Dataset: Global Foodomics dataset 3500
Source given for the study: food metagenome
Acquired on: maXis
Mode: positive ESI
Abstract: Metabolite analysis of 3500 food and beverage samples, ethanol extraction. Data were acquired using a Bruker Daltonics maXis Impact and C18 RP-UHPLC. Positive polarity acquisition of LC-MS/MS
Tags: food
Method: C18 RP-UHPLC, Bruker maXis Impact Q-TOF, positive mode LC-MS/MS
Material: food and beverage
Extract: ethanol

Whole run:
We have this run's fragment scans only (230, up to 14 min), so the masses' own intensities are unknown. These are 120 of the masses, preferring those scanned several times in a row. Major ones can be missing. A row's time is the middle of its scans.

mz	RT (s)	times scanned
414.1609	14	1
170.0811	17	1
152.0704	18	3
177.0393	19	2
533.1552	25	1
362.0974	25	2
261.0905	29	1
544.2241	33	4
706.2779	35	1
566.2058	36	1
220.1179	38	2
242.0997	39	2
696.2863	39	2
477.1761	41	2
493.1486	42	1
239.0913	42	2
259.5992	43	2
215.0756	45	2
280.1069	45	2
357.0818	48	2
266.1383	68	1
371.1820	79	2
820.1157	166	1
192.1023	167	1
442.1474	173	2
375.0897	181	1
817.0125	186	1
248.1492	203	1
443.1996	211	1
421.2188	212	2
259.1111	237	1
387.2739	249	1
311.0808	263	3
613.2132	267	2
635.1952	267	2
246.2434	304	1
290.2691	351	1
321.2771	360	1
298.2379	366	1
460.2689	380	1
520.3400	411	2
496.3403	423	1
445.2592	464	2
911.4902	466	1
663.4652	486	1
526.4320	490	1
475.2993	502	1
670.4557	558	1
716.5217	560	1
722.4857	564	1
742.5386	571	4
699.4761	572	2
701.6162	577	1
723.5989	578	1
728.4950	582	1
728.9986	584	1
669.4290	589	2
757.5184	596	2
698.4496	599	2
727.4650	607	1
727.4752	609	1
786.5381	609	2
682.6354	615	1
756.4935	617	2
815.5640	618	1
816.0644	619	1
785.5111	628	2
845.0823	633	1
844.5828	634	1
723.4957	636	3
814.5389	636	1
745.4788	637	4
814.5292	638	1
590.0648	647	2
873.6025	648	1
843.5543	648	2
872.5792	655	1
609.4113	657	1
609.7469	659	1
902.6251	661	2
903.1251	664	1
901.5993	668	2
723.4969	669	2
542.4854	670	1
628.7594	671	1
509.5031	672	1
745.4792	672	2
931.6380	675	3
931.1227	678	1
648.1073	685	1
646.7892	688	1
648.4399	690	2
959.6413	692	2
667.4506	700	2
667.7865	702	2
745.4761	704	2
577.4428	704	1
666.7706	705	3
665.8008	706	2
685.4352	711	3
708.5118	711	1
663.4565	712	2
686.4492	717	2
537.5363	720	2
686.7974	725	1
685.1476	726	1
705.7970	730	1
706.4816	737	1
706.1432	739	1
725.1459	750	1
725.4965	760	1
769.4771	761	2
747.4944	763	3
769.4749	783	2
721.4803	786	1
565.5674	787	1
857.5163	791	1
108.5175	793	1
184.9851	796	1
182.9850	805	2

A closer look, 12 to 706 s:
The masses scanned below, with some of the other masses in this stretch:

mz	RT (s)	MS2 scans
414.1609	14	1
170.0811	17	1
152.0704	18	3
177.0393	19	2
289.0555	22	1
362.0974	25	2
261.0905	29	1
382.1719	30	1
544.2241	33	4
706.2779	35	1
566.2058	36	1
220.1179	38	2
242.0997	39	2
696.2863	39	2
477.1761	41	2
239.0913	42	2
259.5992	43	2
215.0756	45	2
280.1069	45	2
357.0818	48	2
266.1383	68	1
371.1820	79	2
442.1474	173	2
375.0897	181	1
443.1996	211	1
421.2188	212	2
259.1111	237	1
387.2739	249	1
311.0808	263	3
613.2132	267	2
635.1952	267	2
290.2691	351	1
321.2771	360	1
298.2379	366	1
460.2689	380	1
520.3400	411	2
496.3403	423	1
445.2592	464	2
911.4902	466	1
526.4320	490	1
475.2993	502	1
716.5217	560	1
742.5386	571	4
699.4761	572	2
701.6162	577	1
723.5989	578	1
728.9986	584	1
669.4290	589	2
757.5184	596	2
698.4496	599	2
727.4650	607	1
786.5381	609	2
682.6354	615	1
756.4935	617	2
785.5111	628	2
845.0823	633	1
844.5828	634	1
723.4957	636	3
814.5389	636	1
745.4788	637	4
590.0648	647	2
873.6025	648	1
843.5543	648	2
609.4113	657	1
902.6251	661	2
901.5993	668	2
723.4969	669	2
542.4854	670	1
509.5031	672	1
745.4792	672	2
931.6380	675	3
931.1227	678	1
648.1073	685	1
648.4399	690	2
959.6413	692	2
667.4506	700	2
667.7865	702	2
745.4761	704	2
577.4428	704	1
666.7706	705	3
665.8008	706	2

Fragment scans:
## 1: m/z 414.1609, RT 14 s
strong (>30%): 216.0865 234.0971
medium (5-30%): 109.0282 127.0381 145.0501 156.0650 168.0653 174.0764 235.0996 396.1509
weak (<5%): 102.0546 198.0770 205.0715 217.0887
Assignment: Level 3: related to the [M+H]+ ion of Glycan Lacto-N-biose, CC(=O)NC1C(O)OC(CO)C(O)C1OC1OC(CO)C(O)C(O)C1O, with +CH2O (+30.0106 Da). So [M+H]+ of C15H27NO12. The formula is firmer than the structure.
Annotated peaks: m/z 396.1509 C15H26NO11+ loss of H2O; m/z 234.0971 C9H16NO6+ loss of C6H12O6; m/z 216.0865 C9H14NO5+ loss of C6H14O7; m/z 174.0764 C7H12NO4+; m/z 168.0653 C8H10NO3+; m/z 156.0650 C7H10NO3+

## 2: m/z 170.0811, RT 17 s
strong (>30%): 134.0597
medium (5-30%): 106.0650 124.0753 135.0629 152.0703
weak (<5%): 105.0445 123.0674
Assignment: Neutral formula C8H11NO3 ([M+H]+); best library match pyridoxine, SMILES Cc1ncc(CO)c(CO)c1O. No standard was run, so an isomer is possible. (Organoheterocyclic compounds / Pyridines and derivatives).
Annotated peaks: m/z 152.0703 C8H10NO2+ loss of H2O; m/z 134.0597 C8H8NO+ loss of 2 H2O; m/z 124.0753 C7H10NO+ loss of CH2O2; m/z 106.0650 C7H8N+ loss of CH2O2 + H2O

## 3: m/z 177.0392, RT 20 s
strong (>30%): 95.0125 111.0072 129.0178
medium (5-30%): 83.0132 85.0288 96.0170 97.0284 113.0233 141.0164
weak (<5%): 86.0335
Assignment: Level 2: Ascorbic acid | C6H8O6 | [M+H]+ | O=C1OC(C(O)CO)C(O)=C1O Ambiguous: OCC(O)c1oc(O)c(O)c1O fits too. Belongs to Dihydrofurans.
Annotated peaks: m/z 129.0178 C5H5O4+ loss of CH4O2; m/z 113.0233 C5H5O3+ loss of CH2O2 + H2O; m/z 111.0072 C5H3O3+; m/z 97.0284 C5H5O2+ loss of CH4O4; m/z 95.0125 C5H3O2+; m/z 85.0288 C4H5O2+ loss of C2H4O4; m/z 83.0132 C4H3O2+ loss of C2H6O4

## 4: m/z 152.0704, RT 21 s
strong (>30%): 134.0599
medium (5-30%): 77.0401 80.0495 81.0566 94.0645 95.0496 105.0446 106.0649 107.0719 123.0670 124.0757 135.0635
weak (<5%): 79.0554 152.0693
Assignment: Comes out with scan 2, and together they fit one molecule, C8H11NO3, as [M+H]+ there and [M+H-H2O]+ here. So this ion is probably C8H10NO2+.
Annotated peaks: m/z 152.0693 C8H10NO2+ precursor; m/z 134.0599 C8H8NO+ loss of H2O; m/z 124.0757 C7H10NO+ loss of CO; m/z 106.0649 C7H8N+ loss of CH2O2; m/z 95.0496 C6H7O+ loss of C2H3NO; m/z 94.0645 C6H8N+ loss of C2H2O2; m/z 80.0495 C5H6N+ loss of C3H4O2

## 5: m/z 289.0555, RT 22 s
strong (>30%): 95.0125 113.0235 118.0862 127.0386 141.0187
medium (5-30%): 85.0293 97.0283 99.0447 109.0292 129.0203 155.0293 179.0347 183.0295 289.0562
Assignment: Ion formula C11H13O9+; adduct and structure open. (p = 0.96).
Annotated peaks: m/z 289.0562 C11H13O9+ precursor; m/z 183.0295 C8H7O5+ loss of C3H6O4; m/z 179.0347 C9H7O4+ loss of C2H6O5; m/z 141.0187 C6H5O4+ loss of C5H8O5; m/z 127.0386 C6H7O3+ loss of C5H6O6; m/z 113.0235 C5H5O3+ loss of C6H8O6; m/z 109.0292 C6H5O2+ loss of C5H8O7; m/z 99.0447 C5H7O2+ loss of C6H6O7; m/z 97.0283 C5H5O2+ loss of C6H8O7; m/z 95.0125 C5H3O2+ loss of C6H10O7

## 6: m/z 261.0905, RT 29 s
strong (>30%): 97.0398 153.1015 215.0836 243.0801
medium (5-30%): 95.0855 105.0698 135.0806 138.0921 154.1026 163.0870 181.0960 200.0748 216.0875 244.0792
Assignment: Likely formula C10H16N2O4S ([M+H]+, ion C10H17N2O4S+). (p = 0.96). Likely class: Biotin and derivatives.
Annotated peaks: m/z 243.0801 C10H15N2O3S+ loss of H2O; m/z 200.0748 C9H14NO2S+ loss of CH3NO2; m/z 181.0960 C9H13N2O2+ loss of CH4O2S; m/z 163.0870 C9H11N2O+; m/z 153.1015 C8H13N2O+ loss of C2H4O3S; m/z 138.0921 C8H12NO+ loss of C2H5NO3S; m/z 135.0806 C9H11O+ loss of CH6N2O3S; m/z 105.0698 C8H9+ loss of C2H8N2O4S; m/z 97.0398 C4H5N2O+ loss of C6H12O3S; m/z 95.0855 C7H11+ loss of C3H6N2O4S
Chance of each structure for C10H16N2O4S [M+H]+: 46% Biotin sulfoxide, O=C(O)CCCCC1C2NC(=O)NC2C[S+]1[O-]; 54% other

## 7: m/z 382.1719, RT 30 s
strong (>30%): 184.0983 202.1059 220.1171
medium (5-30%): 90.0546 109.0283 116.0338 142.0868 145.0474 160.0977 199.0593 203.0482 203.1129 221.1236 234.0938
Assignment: Likely formula C15H27NO10 ([M+H]+, ion C15H28NO10+).

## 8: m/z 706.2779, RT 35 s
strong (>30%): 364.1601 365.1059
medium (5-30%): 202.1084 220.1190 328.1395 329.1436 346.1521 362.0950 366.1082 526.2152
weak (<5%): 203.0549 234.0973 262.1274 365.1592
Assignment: Best ion formula, uncertain: C27H48NO20+. (p = 0.52).
Annotated peaks: m/z 365.1592 C19H25O7+; m/z 365.1059 C14H21O11+; m/z 364.1601 C15H26NO9+; m/z 328.1395 C15H22NO7+; m/z 262.1274 C11H20NO6+; m/z 234.0973 C9H16NO6+

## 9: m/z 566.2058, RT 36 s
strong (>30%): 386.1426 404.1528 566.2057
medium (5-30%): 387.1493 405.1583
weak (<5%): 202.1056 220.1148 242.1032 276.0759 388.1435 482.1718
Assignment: Best ion formula, uncertain: C21H37NNaO15+. (p = 0.66).
Annotated peaks: m/z 566.2057 C21H37NNaO15+ precursor; m/z 404.1528 C15H27NNaO10+ loss of C6H10O5; m/z 388.1435 C13H26NO12+ loss of C8H11NaO3; m/z 387.1493 C14H27O12+ loss of C7H10NNaO3; m/z 386.1426 C15H25NNaO9+ loss of C6H12O6

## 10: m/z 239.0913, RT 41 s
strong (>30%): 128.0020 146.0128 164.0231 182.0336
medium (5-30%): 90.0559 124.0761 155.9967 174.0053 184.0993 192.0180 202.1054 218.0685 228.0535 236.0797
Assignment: Probably not a sample metabolite as such: calcium adduct ion, CaC6H19N2O5+. (p = 0.64)

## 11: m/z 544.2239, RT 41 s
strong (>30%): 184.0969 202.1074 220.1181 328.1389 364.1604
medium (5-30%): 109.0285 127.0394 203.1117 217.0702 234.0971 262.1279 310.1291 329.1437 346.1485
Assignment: Likely formula C21H37NO15 ([M+H]+, ion C21H38NO15+). (p = 0.97).
Annotated peaks: m/z 364.1604 C15H26NO9+ loss of C6H12O6; m/z 346.1485 C15H24NO8+ loss of C6H14O7; m/z 262.1279 C11H20NO6+; m/z 234.0971 C9H16NO6+; m/z 220.1181 C9H18NO5+; m/z 217.0702 C9H13O6+; m/z 202.1074 C9H16NO4+; m/z 184.0969 C9H14NO3+; m/z 127.0394 C6H7O3+; m/z 109.0285 C6H5O2+

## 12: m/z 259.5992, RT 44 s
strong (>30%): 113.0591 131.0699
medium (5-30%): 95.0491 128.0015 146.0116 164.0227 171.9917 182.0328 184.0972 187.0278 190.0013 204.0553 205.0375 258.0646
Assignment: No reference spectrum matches. No confident formula.

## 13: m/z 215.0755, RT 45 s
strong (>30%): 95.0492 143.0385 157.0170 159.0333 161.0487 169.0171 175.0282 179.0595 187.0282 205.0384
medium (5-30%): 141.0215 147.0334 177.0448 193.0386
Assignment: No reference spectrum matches. No confident formula. By mass alone: 95.0492 C6H7O+.

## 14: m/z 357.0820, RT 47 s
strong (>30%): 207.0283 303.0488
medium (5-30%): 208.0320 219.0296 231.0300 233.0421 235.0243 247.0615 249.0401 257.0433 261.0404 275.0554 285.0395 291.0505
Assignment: Likely formula C15H16O10 ([M+H]+, ion C15H17O10+). (p = 0.98).
Annotated peaks: m/z 303.0488 C15H11O7+ loss of 3 H2O; m/z 291.0505 C14H11O7+; m/z 285.0395 C15H9O6+; m/z 275.0554 C14H11O6+; m/z 257.0433 C14H9O5+; m/z 249.0401 C12H9O6+ loss of C3H8O4; m/z 235.0243 C11H7O6+ loss of C4H10O4; m/z 219.0296 C11H7O5+ loss of C4H10O5; m/z 207.0283 C10H7O5+ loss of C5H10O5

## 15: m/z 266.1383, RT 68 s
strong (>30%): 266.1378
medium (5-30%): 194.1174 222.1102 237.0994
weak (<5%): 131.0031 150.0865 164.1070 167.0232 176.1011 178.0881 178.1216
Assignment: Tentatively Caffeoylcholine, C[N+](C)(C)CCOC(=O)C=Cc1ccc(O)c(O)c1 (C14H20NO4, [M]+). (p = 0.60). Likely class: Cinnamic acids and derivatives. A better scan would help confirm this.
Annotated peaks: m/z 266.1378 C14H20NO4+ precursor; m/z 237.0994 C12H15NO4+•; m/z 194.1174 C11H16NO2+ loss of C3H4O2; m/z 178.1216 C11H16NO+ loss of C3H4O3; m/z 164.1070 C10H14NO+ loss of C4H6O3
Chance of each structure for C14H20NO4 [M]+: 60% Caffeoylcholine, C[N+](C)(C)CCOC(=O)C=Cc1ccc(O)c(O)c1; 40% other

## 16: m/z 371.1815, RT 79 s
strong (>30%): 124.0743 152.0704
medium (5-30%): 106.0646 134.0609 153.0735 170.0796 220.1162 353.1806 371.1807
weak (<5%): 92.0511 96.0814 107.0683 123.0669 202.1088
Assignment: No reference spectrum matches. No confident formula. By mass alone: 152.0704 C8H10NO2+, 106.0646 C7H8N+.

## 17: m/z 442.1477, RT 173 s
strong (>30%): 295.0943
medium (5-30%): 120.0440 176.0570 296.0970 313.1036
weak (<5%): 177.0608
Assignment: folic acid, C19H19N7O6, [M+H]+, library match (level 2). SMILES Nc1nc(=O)c2nc(CNc3ccc(C(=O)NC(CCC(=O)O)C(=O)O)cc3)cnc2[nH]1 Regioisomers cannot be ruled out by MS2. (Organic acids and derivatives / Carboxylic acids and derivatives).
Annotated peaks: m/z 313.1036 C14H13N6O3+ loss of C5H7NO3; m/z 295.0943 C14H11N6O2+ (*C(=O)c1ccc(NCc2cnc3[nH]c(N)nc(=O)c3n2)cc1); m/z 176.0570 C7H6N5O+ (*Cc1cnc2[nH]c(N)nc(=O)c2n1); m/z 120.0440 C7H6NO+

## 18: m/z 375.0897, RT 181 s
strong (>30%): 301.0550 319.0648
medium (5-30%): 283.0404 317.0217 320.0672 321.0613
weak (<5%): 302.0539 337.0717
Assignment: Best ion formula, uncertain: C13H20NaO11+. This ion alone may not settle the call. (p = 0.54).
Annotated peaks: m/z 319.0648 C12H15O10+; m/z 301.0550 C12H13O9+

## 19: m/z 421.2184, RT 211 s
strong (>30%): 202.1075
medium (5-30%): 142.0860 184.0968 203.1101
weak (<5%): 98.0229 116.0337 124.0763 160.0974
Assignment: [M+H]+ of C18H32N2O9; a weak lead is CC(C)(CO)C(O)C(=O)NCCC(=O)OCC(C)(C)C(O)C(=O)NCCC(=O)O or something close to it. (p = 0.51). Likely class: Carboxylic acids and derivatives.
Annotated peaks: m/z 202.1075 C9H16NO4+; m/z 184.0968 C9H14NO3+; m/z 142.0860 C7H12NO2+
Chance of each structure for C18H32N2O9 [M+H]+: 28% CC(C)(CO)C(O)C(=O)NCCC(=O)OCC(C)(C)C(O)C(=O)NCCC(=O)O; 26% CC(C)(CO)C(O)C(=O)NCCC(=O)OC(=O)CCNC(=O)C(O)C(C)(C)CO; 46% other

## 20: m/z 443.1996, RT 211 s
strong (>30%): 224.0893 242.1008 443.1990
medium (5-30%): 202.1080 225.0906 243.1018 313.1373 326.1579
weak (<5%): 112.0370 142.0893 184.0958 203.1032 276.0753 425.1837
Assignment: Comes out with scan 19, and the two masses fit one molecule, C18H32N2O9, as [M+H]+ there and [M+Na]+ here. That would make the ion C18H32N2NaO9+.
Annotated peaks: m/z 443.1990 C18H32N2NaO9+ precursor; m/z 326.1579 C14H25NNaO6+ loss of C4H7NO3; m/z 313.1373 C12H22N2NaO6+ loss of C6H10O3; m/z 224.0893 C9H15NNaO4+; m/z 202.1080 C9H16NO4+; m/z 184.0958 C9H14NO3+; m/z 112.0370 C3H7NNaO2+

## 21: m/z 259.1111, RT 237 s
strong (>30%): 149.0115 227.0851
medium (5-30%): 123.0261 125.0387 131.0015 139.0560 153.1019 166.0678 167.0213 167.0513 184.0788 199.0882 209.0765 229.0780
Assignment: Tentatively COC(=O)CCCCC1SCC2NC(=O)NC21 (C11H18N2O3S, [M+H]+).

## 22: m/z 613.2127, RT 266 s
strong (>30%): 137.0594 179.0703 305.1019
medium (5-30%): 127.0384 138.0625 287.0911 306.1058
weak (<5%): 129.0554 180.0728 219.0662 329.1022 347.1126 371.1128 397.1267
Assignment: [M+H]+ of Neohesperidin dihydrochalcone (C28H36O15); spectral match. COc1ccc(CCC(=O)c2c(O)cc(OC3OC(CO)C(O)C(O)C3OC3OC(C)C(O)C(O)C3O)cc2O)cc1O No standard was run, so an isomer is possible. Compound class: Phenylpropanoids and polyketides / Flavonoids.
Annotated peaks: m/z 371.1128 C20H19O7+; m/z 347.1126 C18H19O7+; m/z 329.1022 C18H17O6+; m/z 305.1019 C16H17O6+; m/z 287.0911 C16H15O5+; m/z 179.0703 C10H11O3+; m/z 137.0594 C8H9O2+; m/z 129.0554 C6H9O3+; m/z 127.0384 C6H7O3+

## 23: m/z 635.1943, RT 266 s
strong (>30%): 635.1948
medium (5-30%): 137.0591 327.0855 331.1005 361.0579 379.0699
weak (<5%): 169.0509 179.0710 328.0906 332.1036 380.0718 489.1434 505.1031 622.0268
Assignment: Elutes with scan 22, and together they fit one molecule, C28H36O15, as [M+H]+ there and [M+Na]+ here. [M+Na]+ of C28H36O15; a weak lead is Neohesperidin dihydrochalcone, COc1ccc(CCC(=O)c2c(O)cc(OC3OC(CO)C(O)C(O)C3OC3OC(C)C(O)C(O)C3O)cc2O)cc1O or something close to it. (p = 0.59). Likely class: Flavonoids.
Annotated peaks: m/z 635.1948 C28H36NaO15+ precursor; m/z 379.0699 C10H19O15+; m/z 361.0579 C8H18NaO14+; m/z 331.1005 C12H20NaO9+; m/z 327.0855 C18H15O6+; m/z 179.0710 C10H11O3+; m/z 137.0591 C8H9O2+

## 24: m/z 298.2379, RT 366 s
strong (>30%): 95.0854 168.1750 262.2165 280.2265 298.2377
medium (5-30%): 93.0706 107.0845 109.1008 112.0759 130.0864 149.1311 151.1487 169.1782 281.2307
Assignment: Likely formula C17H31NO3 ([M+H]+, ion C17H32NO3+). (p = 0.78).
Annotated peaks: m/z 298.2377 C17H32NO3+ precursor; m/z 280.2265 C17H30NO2+ loss of H2O; m/z 262.2165 C17H28NO+ loss of 2 H2O; m/z 168.1750 C11H22N+ loss of C6H10O3; m/z 151.1487 C11H19+ loss of C6H13NO3; m/z 130.0864 C6H12NO2+ loss of C11H20O; m/z 112.0759 C6H10NO+ loss of C11H22O2; m/z 109.1008 C8H13+ loss of C9H19NO3; m/z 107.0845 C8H11+ loss of C9H21NO3; m/z 95.0854 C7H11+; m/z 93.0706 C7H9+

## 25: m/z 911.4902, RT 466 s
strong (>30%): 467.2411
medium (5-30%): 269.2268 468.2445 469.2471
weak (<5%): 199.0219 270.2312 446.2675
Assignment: Best ion formula, uncertain: C52H72NaO12+. (p = 0.70).
Annotated peaks: m/z 269.2268 C20H29+

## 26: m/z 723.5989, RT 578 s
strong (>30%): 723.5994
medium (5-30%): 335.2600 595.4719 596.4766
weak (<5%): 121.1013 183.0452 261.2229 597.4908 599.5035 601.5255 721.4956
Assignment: Best ion formula, uncertain: C44H80N2NaO4+. This ion alone may not settle the call.

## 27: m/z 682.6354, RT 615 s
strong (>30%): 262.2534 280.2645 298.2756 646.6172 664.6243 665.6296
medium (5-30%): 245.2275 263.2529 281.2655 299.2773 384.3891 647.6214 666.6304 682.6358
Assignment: Likely formula C42H83NO5 ([M+H]+, ion C42H84NO5+). A better scan would help confirm this. (p = 0.91).
Annotated peaks: m/z 682.6358 C42H84NO5+ precursor; m/z 664.6243 C42H82NO4+ loss of H2O; m/z 262.2534 C18H32N+

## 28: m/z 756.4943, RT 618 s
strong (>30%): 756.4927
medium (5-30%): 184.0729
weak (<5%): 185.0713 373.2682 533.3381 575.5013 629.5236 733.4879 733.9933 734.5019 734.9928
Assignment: A weak lead: PE 34:1, C39H76NO8P, [M+K]+. This ion alone may not settle the call. (p = 0.55).
Annotated peaks: m/z 756.4927 C39H76KNO8P+ precursor; m/z 629.5236 C37H74O5P+ loss of C2H2KNO3; m/z 575.5013 C37H67O4+; m/z 533.3381 C26H55KO6P+

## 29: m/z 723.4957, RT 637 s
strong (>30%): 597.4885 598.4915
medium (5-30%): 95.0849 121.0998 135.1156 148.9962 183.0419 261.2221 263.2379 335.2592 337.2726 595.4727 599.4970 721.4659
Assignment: Likely formula C41H71O8P ([M+H]+, ion C41H72O8P+). (p = 0.98).
Annotated peaks: m/z 597.4885 C39H65O4+ loss of C2H7O4P; m/z 595.4727 C39H63O4+; m/z 337.2726 C21H37O3+; m/z 261.2221 C18H29O+; m/z 183.0419 C5H12O5P+; m/z 95.0849 C7H11+
Chance of each structure for C41H71O8P [M+H]+: 47% CCC=CCC=CCC=CCCCCCCCC(=O)OC(COC(=O)CCCCCCCC=CCC=CCCCCC)COP(=O)(O)OCC; 53% other

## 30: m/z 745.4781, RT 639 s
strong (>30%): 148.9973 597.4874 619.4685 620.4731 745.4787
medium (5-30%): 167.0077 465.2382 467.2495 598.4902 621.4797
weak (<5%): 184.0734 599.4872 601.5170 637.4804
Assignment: Comes out with scan 29, and together they fit one molecule, C41H71O8P, as [M+H]+ there and [M+Na]+ here. That would make the ion C41H71NaO8P+.
Annotated peaks: m/z 745.4787 C41H71NaO8P+ precursor; m/z 167.0077 C2H9NaO5P+; m/z 148.9973 C2H7NaO4P+

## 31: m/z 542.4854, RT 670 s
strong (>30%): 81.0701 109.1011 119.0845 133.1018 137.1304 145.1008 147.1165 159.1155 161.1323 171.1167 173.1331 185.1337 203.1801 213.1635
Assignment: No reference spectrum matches. No confident formula. By mass alone: 171.1167 C13H15+, 161.1323 C12H17+, 147.1165 C11H15+, 145.1008 C11H13+, 109.1011 C8H13+, 81.0701 C6H9+.

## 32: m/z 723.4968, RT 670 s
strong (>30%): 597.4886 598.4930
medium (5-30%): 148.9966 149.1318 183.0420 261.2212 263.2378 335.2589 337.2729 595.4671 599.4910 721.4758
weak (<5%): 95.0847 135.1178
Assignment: Likely formula C41H71O8P ([M+H]+, ion C41H72O8P+). (p = 0.98).
Annotated peaks: m/z 597.4886 C39H65O4+ loss of C2H7O4P; m/z 337.2729 C21H37O3+; m/z 335.2589 C21H35O3+; m/z 263.2378 C18H31O+; m/z 261.2212 C18H29O+; m/z 183.0420 C5H12O5P+; m/z 149.1318 C11H17+; m/z 95.0847 C7H11+
Chance of each structure for C41H71O8P [M+H]+: 47% CCC=CCC=CCC=CCCCCCCCC(=O)OC(COC(=O)CCCCCCCC=CCC=CCCCCC)COP(=O)(O)OCC; 53% other

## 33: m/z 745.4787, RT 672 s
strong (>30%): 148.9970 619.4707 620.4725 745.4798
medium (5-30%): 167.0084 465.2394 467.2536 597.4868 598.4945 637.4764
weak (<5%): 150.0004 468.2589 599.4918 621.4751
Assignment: Comes out with scan 32, and the two masses fit one molecule, C41H71O8P, as [M+H]+ there and [M+Na]+ here. So this ion is probably C41H71NaO8P+.
Annotated peaks: m/z 745.4798 C41H71NaO8P+ precursor; m/z 465.2394 C25H38O6P+; m/z 167.0084 C2H9NaO5P+; m/z 148.9970 C2H7NaO4P+

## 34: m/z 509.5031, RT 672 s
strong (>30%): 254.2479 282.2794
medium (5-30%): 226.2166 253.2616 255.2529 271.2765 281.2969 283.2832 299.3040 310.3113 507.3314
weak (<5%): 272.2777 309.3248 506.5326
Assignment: Likely formula C32H64N2O2 ([M+H]+, ion C32H65N2O2+). (p = 0.95). Likely class: Fatty Acyls.
Annotated peaks: m/z 310.3113 C20H40NO+ loss of C12H25NO; m/z 282.2794 C18H36NO+; m/z 254.2479 C16H32NO+; m/z 226.2166 C14H28NO+
Chance of each structure for C32H64N2O2 [M+H]+: 50% N-[2-(tetradecanoylamino)ethyl]hexadecanamide, CCCCCCCCCCCCCCCC(=O)NCCNC(=O)CCCCCCCCCCCCC; 50% other

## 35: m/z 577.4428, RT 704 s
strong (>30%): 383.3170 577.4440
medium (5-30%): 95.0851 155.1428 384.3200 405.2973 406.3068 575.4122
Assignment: Best ion formula, uncertain: C33H62NaO6+.

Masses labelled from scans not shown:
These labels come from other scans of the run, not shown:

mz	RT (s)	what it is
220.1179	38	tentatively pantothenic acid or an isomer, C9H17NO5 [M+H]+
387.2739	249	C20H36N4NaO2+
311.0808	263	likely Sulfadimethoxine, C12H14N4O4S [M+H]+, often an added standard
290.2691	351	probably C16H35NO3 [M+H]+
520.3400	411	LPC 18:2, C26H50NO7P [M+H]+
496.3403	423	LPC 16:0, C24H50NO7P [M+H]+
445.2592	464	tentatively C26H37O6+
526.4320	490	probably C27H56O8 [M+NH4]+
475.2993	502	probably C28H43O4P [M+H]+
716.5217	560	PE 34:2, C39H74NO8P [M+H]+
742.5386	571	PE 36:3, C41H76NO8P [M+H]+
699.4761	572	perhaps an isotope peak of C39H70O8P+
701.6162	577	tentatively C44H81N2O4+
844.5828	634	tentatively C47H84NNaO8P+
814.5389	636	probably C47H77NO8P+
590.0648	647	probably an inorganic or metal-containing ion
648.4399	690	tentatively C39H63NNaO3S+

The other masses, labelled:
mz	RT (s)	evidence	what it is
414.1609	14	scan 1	probably C15H27NO12 [M+H]+
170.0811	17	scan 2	putatively pyridoxine, C8H11NO3 [M+H]+
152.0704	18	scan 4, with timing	probably [M+H-H2O]+ of the molecule that gives 170.0811 (putatively pyridoxine)
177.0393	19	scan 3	putatively Ascorbic acid or an isomer, C6H8O6 [M+H]+
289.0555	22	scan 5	C11H13O9+
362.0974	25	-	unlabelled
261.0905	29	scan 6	probably C10H16N2O4S [M+H]+
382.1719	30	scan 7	probably C15H27NO10 [M+H]+
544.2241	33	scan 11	probably C21H37NO15 [M+H]+
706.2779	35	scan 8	tentatively C27H48NO20+
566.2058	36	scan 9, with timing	probably [M+Na]+ of the molecule that gives 544.2241 (C21H37NO15)
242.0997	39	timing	probably [M+Na]+ of the molecule that gives 220.1179 (tentatively pantothenic acid or an isomer)
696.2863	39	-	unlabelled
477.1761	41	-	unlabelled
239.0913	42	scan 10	probably a calcium adduct ion
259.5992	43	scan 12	unlabelled
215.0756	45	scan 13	unlabelled
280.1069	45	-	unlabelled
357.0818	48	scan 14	probably C15H16O10 [M+H]+
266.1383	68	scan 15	tentatively Caffeoylcholine, C14H20NO4 [M]+
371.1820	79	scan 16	unlabelled
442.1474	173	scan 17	putatively folic acid, C19H19N7O6 [M+H]+
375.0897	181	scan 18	tentatively C13H20NaO11+
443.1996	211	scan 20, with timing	probably [M+Na]+ of the molecule that gives 421.2188 (C18H32N2O9)
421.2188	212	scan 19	tentatively CC(C)(CO)C(O)C(=O)NCCC(=O)OCC(C)(C)C(O)C(=O)NCCC(=O)O or an isomer, C18H32N2O9 [M+H]+
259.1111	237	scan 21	tentatively COC(=O)CCCCC1SCC2NC(=O)NC21, C11H18N2O3S [M+H]+
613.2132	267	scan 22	putatively Neohesperidin dihydrochalcone or an isomer, C28H36O15 [M+H]+
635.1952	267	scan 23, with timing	probably [M+Na]+ of the molecule that gives 613.2132 (putatively Neohesperidin dihydrochalcone or an isomer)
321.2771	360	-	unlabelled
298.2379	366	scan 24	probably C17H31NO3 [M+H]+
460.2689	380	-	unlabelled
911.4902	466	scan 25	tentatively C52H72NaO12+
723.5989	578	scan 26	tentatively C44H80N2NaO4+
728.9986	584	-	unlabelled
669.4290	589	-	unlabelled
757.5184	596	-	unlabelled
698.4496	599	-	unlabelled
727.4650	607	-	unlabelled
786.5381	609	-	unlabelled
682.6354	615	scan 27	probably C42H83NO5 [M+H]+
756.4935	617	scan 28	tentatively PE 34:1, C39H76NO8P [M+K]+
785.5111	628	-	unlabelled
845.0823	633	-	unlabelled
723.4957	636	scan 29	probably C41H71O8P [M+H]+
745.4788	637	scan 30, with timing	probably [M+Na]+ of the molecule that gives 723.4957 (C41H71O8P)
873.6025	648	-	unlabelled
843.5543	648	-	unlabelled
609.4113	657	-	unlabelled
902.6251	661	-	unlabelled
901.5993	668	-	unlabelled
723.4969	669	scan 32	probably C41H71O8P [M+H]+
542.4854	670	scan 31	unlabelled
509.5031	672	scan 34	probably C32H64N2O2 [M+H]+
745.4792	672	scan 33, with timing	probably [M+Na]+ of the molecule that gives 723.4969 (C41H71O8P)
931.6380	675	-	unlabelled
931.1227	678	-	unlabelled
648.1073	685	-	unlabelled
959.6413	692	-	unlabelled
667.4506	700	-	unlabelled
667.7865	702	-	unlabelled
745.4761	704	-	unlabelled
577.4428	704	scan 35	tentatively C33H62NaO6+
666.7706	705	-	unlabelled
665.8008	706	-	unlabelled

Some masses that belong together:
- At 17 s, 2 masses probably come from one molecule, putatively pyridoxine (C8H11NO3): 170.0811 [M+H]+ and 152.0704 [M+H-H2O]+.
- At 33 s, 2 masses probably come from one molecule, C21H37NO15: 544.2241 [M+H]+ and 566.2058 [M+Na]+.
- At 38 s, 2 masses probably come from one molecule, tentatively pantothenic acid or an isomer (C9H17NO5): 220.1179 [M+H]+ and 242.0997 [M+Na]+.
- At 212 s, 2 masses probably come from one molecule, tentatively CC(C)(CO)C(O)C(=O)NCCC(=O)OCC(C)(C)C(O)C(=O)NCCC(=O)O or an isomer (C18H32N2O9): 421.2188 [M+H]+ and 443.1996 [M+Na]+.
- At 267 s, 2 masses probably come from one molecule, putatively Neohesperidin dihydrochalcone or an isomer (C28H36O15): 613.2132 [M+H]+ and 635.1952 [M+Na]+.
- At 636 s, 2 masses probably come from one molecule, C41H71O8P: 723.4957 [M+H]+ and 745.4788 [M+Na]+.
- At 669 s, 2 masses probably come from one molecule, C41H71O8P: 723.4969 [M+H]+ and 745.4792 [M+Na]+.